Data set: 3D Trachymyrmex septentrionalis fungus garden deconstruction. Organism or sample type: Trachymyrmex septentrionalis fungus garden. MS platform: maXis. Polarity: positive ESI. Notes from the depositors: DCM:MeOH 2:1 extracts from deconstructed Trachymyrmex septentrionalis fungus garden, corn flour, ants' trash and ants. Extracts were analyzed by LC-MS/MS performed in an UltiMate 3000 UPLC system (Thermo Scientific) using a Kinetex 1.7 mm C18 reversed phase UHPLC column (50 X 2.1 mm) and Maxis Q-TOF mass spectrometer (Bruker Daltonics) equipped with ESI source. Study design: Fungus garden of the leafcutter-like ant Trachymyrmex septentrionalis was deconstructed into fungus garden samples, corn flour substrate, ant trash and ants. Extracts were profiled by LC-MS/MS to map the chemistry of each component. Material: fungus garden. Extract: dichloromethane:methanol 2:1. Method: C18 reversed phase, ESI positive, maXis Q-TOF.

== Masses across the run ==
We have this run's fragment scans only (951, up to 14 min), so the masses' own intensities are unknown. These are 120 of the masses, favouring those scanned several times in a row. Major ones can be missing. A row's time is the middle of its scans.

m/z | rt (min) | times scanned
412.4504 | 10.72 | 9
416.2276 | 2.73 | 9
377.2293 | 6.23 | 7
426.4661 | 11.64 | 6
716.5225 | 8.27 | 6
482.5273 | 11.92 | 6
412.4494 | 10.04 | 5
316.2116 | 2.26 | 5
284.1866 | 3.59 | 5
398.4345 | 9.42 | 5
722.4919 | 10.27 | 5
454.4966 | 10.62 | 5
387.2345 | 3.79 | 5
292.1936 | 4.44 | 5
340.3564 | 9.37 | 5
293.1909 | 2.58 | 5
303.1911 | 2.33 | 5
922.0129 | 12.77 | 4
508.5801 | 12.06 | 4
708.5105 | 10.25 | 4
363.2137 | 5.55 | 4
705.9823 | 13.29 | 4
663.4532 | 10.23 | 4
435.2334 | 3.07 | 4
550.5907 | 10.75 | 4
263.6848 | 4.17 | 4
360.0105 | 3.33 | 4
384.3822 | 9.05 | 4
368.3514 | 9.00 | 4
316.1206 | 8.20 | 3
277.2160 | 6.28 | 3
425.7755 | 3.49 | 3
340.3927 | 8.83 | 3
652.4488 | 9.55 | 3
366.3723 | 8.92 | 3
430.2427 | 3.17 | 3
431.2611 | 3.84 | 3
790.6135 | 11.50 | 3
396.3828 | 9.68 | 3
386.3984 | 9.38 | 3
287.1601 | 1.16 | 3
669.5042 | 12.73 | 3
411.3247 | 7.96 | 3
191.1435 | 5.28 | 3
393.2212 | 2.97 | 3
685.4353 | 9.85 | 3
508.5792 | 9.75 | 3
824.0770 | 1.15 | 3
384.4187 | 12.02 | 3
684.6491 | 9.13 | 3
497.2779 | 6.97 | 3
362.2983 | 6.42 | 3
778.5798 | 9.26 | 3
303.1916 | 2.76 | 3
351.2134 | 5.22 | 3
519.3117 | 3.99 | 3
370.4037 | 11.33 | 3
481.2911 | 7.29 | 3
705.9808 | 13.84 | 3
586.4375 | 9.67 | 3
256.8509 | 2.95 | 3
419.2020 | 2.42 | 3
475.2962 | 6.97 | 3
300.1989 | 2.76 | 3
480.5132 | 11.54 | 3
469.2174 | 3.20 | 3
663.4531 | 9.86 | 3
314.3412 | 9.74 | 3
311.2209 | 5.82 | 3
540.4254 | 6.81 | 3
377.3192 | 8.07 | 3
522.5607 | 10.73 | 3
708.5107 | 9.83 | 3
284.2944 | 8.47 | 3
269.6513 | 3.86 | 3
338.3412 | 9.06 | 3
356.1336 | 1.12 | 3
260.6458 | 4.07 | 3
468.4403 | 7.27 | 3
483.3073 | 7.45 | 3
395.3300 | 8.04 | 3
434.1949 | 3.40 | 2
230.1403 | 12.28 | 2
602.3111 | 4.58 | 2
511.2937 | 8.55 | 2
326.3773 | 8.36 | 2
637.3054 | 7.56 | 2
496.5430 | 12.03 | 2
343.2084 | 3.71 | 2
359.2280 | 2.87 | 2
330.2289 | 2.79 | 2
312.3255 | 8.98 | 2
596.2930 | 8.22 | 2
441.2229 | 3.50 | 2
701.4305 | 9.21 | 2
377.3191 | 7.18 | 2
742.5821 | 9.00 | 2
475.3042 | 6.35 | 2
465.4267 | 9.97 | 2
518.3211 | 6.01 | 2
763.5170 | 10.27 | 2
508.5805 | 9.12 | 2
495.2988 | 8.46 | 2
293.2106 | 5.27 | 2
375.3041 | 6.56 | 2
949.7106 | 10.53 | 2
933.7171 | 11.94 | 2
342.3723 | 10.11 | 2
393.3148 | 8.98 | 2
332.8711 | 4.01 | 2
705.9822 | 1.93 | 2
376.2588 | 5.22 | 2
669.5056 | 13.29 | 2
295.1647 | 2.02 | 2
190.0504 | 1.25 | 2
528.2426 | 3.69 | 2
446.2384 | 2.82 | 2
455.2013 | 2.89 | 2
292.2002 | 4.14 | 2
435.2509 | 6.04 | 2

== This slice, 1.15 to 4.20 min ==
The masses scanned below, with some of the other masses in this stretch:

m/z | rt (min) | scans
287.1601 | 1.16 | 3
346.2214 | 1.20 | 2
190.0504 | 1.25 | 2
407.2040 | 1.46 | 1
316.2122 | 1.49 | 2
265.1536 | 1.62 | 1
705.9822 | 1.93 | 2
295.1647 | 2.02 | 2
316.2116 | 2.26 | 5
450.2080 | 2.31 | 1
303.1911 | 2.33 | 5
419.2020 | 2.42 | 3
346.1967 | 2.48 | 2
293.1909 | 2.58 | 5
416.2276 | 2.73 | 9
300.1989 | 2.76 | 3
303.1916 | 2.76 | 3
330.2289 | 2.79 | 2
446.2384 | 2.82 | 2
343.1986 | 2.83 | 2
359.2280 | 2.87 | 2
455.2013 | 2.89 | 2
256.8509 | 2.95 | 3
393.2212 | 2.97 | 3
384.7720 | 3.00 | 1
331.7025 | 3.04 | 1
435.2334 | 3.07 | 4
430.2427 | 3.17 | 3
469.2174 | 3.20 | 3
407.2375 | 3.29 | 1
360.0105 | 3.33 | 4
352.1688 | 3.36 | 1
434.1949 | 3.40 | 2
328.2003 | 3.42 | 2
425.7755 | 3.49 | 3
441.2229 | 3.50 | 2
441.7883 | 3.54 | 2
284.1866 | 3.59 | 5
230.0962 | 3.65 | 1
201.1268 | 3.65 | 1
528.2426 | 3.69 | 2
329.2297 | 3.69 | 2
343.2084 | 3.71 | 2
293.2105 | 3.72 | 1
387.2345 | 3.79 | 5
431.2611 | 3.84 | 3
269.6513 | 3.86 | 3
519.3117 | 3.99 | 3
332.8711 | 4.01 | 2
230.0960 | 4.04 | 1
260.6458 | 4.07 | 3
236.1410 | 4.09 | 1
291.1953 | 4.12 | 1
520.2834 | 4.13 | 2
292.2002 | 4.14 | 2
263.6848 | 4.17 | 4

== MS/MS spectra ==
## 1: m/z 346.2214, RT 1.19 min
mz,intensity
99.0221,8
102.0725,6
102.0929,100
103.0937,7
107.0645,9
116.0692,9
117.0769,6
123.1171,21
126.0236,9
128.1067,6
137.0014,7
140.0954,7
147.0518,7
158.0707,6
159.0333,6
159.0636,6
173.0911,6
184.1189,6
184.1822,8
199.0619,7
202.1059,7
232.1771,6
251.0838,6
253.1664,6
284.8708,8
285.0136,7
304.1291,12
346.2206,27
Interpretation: Tentative composition C17H32NO6+. A better scan would help confirm this. Much of the strong signal is not assigned to this ion.

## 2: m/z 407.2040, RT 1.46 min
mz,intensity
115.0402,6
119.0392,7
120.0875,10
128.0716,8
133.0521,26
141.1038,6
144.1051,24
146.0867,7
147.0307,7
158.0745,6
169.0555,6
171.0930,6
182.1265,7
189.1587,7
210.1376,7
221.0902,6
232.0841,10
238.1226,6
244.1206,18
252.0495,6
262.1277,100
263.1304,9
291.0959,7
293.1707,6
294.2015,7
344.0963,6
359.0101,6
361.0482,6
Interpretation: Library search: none. No formula scored well. Low-mass fragments fit 141.1038 C7H13N2O+, 128.0716 C6H10NO2+, 115.0402 C5H7O3+.

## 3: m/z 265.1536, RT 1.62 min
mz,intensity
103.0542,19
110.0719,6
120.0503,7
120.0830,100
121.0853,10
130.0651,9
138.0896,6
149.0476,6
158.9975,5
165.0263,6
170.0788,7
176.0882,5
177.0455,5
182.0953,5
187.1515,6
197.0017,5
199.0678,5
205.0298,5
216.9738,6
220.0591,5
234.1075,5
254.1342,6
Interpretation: Likely formula C14H20N2O3 ([M+H]+, ion C14H21N2O3+). Much of the strong signal is not assigned to this ion.

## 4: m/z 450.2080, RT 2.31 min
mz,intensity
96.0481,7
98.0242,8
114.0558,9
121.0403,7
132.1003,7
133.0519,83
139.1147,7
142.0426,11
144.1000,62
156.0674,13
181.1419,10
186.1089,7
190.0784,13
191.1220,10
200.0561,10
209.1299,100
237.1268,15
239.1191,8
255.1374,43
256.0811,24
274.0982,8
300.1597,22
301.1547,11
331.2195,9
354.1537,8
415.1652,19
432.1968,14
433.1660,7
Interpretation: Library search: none. No formula scored well. Low-mass fragments fit 114.0558 C5H8NO2+, 98.0242 C4H4NO2+.

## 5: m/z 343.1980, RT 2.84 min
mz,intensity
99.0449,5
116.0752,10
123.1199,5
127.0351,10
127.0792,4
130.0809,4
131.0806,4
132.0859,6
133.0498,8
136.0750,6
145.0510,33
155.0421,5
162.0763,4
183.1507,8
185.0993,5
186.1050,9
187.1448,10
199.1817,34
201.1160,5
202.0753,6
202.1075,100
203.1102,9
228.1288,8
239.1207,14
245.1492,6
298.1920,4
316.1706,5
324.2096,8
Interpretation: Tentative composition C15H27N4O5+. The call may need more than this one scan.
Structure candidates for C15H26N4O5 [M+H]+, most likely first:
- Val-Pro-Gln, CC(C)C(N)C(=O)N1CCCC1C(=O)NC(CCC(N)=O)C(=O)O: 0.30
- other: 0.70
Peak formulas, by exact mass:
- 99.0449: C5H7O2+
- 133.0498: C5H9O4+
- 162.0763: C6H12NO4+ (loss of C9H15N3O)
- 183.1507: C10H19N2O+ (loss of C5H8N2O4)
- 187.1448: C9H19N2O2+ (loss of C6H8N2O3)
- 199.1817: C11H23N2O+ (loss of C4H4N2O4)
- 202.1075: C9H16NO4+ (loss of C6H11N3O)
- 245.1492: C11H21N2O4+ (loss of C4H6N2O)

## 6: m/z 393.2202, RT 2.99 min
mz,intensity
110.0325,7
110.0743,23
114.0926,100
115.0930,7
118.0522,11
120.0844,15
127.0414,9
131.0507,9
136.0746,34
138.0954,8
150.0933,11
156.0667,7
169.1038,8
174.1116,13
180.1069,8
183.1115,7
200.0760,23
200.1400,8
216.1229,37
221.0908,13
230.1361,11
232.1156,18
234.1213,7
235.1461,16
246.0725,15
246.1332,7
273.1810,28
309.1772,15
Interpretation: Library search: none. No formula scored well. Low-mass fragments fit 156.0667 C7H10NO3+, 114.0926 C6H12NO+.

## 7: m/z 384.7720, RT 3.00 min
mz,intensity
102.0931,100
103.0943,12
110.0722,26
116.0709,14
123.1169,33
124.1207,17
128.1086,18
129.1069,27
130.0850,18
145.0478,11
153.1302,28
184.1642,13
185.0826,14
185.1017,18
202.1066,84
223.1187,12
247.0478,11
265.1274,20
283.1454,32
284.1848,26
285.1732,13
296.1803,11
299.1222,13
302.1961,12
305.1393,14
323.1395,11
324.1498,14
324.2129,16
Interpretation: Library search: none. No formula scored well. Low-mass fragments fit 123.1169 C9H15+, 116.0709 C5H10NO2+.

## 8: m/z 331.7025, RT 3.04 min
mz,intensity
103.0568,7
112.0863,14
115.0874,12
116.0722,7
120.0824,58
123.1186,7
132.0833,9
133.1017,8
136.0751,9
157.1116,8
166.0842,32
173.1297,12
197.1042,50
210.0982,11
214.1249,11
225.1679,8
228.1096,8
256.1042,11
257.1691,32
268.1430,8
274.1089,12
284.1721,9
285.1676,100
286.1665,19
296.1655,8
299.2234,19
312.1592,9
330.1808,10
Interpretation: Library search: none. No formula scored well. Low-mass fragments fit 115.0874 C5H11N2O+.

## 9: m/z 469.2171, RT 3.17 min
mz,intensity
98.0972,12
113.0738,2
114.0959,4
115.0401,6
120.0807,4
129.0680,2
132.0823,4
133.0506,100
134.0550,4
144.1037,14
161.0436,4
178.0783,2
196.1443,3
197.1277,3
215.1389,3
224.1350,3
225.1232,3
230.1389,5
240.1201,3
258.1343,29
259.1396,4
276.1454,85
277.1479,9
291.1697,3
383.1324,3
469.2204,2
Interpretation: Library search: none. No formula scored well. Low-mass fragments fit 115.0401 C5H7O3+, 98.0972 C6H12N+.

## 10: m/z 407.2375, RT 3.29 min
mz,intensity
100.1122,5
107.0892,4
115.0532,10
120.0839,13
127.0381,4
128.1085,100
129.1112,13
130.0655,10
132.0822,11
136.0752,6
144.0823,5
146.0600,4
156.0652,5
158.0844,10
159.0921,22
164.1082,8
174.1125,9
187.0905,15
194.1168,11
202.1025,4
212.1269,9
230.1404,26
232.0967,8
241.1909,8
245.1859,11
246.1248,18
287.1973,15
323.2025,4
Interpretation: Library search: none. No formula scored well. Mass differences fit C6H10O5 to 245.1859. Low-mass fragments fit 164.1082 C10H14NO+, 159.0921 C10H11N2+, 132.0822 C9H10N+, 130.0655 C9H8N+, 128.1085 C7H14NO+. Often a marker: 159.0921 (tryptophan immonium); isomers are possible.

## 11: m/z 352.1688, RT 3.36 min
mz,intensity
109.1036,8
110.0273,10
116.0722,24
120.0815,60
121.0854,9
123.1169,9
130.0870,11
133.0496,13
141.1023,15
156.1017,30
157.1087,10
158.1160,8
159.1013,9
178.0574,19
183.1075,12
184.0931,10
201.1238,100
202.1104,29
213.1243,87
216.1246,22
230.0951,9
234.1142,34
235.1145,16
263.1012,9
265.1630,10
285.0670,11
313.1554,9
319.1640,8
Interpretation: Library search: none. Formula candidates: C17H26N3O3S+, score 0.27. Low-mass fragments fit 123.1169 C9H15+, 120.0815 C8H10N+. Often a marker: 120.0815 (phenylalanine immonium); isomers are possible.

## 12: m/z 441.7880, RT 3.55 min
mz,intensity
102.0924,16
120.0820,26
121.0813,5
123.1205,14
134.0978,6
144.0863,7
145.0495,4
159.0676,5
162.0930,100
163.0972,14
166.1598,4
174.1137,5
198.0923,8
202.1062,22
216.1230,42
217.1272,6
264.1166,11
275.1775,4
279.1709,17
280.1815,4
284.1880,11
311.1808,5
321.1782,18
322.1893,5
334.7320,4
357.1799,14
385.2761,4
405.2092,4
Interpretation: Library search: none. No formula scored well. Low-mass fragments fit 134.0978 C9H12N+, 120.0820 C8H10N+, 102.0924 C5H12NO+. Often a marker: 120.0820 (phenylalanine immonium); isomers are possible.

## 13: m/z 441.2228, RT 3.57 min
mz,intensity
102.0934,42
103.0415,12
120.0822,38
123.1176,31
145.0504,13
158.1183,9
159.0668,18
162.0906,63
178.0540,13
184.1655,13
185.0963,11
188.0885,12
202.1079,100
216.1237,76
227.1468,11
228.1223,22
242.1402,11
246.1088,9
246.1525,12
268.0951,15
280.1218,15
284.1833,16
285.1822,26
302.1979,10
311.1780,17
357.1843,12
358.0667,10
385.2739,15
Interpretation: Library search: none. No formula scored well. Low-mass fragments fit 123.1176 C9H15+, 120.0822 C8H10N+. Often a marker: 120.0822 (phenylalanine immonium); isomers are possible.

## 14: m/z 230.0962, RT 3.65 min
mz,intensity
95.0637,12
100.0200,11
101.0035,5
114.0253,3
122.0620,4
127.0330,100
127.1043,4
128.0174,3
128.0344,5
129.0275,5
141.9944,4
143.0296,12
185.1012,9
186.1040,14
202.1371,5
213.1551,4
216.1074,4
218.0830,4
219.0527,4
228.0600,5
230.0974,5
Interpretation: Tentative composition C9H16N3O2S+. The call may need more than this one scan.
Peak formulas, by exact mass:
- 127.0330: C5H7N2S+ (loss of C4H9NO2)
- 230.0974: C9H16N3O2S+ precursor

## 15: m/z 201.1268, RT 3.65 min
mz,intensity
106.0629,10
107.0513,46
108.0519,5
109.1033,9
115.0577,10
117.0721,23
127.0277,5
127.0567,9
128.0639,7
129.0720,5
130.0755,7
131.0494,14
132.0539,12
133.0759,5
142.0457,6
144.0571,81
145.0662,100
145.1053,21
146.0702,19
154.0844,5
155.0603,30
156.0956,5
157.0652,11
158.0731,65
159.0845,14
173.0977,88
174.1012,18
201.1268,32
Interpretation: Ion formula C14H17O+; adduct and structure open. A better scan would help confirm this.
Peak formulas, by exact mass:
- 131.0494: C9H7O+ (loss of C5H10)
- 144.0571: C10H8O+•
- 145.0662: C10H9O+ (loss of C4H8)
- 157.0652: C11H9O+ (loss of C3H8)
- 158.0731: C11H10O+•
- 173.0977: C12H13O+ (loss of C2H4)
- 201.1268: C14H17O+ precursor

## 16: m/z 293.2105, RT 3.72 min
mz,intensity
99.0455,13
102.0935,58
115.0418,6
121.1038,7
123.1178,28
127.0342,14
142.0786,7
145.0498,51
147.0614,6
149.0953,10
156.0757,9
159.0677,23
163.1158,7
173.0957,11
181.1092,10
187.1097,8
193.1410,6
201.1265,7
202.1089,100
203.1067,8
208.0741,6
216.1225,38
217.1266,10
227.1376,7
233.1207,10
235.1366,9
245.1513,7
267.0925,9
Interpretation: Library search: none. No formula scored well. Low-mass fragments fit 123.1178 C9H15+, 99.0455 C5H7O2+.

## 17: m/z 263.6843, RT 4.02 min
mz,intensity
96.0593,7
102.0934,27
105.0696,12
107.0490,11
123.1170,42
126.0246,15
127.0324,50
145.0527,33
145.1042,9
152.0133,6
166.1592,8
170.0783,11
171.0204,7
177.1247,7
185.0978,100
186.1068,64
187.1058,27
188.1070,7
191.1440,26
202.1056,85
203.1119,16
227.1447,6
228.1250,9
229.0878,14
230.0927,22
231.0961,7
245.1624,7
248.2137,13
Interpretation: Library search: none. No formula scored well.

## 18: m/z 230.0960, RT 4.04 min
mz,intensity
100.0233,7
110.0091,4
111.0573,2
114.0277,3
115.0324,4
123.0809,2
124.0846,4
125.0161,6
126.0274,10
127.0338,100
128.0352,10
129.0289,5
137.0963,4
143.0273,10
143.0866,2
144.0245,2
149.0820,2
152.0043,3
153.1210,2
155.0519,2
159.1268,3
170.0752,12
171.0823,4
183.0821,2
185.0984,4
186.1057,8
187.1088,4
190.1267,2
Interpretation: Ion formula C9H16N3O2S+; adduct and structure open. Likely class: Carboxylic acids and derivatives.
Peak formulas, by exact mass:
- 115.0324: C4H7N2S+ (loss of C5H9NO2)
- 127.0338: C5H7N2S+ (loss of C4H9NO2)
- 143.0273: C5H7N2OS+ (loss of C4H9NO)
- 170.0752: C7H12N3S+ (loss of C2H4O2)
- 186.1057: C8H16N3S+ (loss of CO2)

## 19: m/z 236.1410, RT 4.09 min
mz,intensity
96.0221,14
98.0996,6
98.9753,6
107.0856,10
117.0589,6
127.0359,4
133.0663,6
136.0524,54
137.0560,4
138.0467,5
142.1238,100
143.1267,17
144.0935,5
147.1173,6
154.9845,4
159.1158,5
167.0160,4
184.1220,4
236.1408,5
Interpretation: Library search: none. No formula scored well. Low-mass fragments fit 147.1173 C11H15+, 142.1238 C8H16NO+, 107.0856 C8H11+.

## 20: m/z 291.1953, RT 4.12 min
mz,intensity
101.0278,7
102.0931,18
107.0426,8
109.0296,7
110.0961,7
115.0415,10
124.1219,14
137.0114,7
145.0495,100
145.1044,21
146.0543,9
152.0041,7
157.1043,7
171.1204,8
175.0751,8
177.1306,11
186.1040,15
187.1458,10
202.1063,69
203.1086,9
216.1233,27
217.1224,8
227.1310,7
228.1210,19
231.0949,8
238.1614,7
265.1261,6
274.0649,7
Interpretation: Tentative composition C18H27O3+. Much of the strong signal is not assigned to this ion.

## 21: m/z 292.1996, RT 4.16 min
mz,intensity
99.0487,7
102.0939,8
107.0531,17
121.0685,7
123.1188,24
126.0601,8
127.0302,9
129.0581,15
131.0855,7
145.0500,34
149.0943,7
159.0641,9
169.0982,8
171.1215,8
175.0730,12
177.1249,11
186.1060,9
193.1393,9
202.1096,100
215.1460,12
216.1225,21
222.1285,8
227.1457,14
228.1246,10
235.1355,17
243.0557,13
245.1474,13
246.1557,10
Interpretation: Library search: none. No formula scored well.

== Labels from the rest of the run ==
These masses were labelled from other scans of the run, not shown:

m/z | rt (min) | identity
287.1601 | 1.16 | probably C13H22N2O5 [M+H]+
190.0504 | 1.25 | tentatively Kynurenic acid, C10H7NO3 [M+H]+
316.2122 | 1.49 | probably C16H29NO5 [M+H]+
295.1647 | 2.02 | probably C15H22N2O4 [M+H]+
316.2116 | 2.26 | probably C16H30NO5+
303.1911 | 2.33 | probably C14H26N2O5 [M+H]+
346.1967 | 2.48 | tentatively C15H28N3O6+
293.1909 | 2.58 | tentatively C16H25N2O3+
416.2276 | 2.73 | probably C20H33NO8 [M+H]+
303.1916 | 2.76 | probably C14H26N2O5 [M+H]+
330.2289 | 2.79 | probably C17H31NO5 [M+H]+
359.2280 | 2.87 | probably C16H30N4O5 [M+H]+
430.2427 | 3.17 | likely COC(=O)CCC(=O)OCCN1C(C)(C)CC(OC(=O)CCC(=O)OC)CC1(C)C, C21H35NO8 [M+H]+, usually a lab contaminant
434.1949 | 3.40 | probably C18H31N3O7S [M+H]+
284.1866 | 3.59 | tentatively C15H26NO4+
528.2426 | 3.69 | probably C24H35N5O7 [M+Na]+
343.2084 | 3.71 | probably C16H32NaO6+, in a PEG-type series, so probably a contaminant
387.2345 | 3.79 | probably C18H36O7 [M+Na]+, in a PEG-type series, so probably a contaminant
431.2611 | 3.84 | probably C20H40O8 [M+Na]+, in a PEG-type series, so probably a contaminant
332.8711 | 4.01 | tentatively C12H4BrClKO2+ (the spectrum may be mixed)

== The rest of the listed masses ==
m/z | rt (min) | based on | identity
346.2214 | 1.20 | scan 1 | tentatively C17H32NO6+ (the spectrum may be mixed)
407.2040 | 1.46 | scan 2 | unknown
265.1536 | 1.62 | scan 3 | probably C14H20N2O3 [M+H]+ (the spectrum may be mixed)
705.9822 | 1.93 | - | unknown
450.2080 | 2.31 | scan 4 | unknown
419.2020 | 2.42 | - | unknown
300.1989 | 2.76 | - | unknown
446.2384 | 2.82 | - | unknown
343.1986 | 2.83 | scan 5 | tentatively C15H27N4O5+
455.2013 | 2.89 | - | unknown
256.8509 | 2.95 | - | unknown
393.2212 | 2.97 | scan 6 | unknown
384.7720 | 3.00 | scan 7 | unknown
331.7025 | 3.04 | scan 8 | unknown
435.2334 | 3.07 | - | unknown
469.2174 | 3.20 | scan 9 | unknown
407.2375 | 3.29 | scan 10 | unknown
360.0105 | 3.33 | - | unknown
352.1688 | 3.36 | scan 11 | unknown
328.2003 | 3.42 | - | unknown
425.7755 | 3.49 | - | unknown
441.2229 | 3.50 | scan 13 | unknown
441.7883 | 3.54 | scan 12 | unknown
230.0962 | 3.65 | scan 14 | tentatively C9H16N3O2S+
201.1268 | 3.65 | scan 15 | probably C14H17O+
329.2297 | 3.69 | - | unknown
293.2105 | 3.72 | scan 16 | unknown
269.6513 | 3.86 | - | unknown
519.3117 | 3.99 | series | probably a PEG-type polymer or detergent, in a series 44.026 Da apart in neutral mass
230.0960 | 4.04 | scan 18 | C9H16N3O2S+
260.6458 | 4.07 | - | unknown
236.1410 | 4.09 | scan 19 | unknown
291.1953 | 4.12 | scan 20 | tentatively C18H27O3+ (the spectrum may be mixed)
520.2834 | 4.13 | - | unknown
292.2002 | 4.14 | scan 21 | unknown
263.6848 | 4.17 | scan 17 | unknown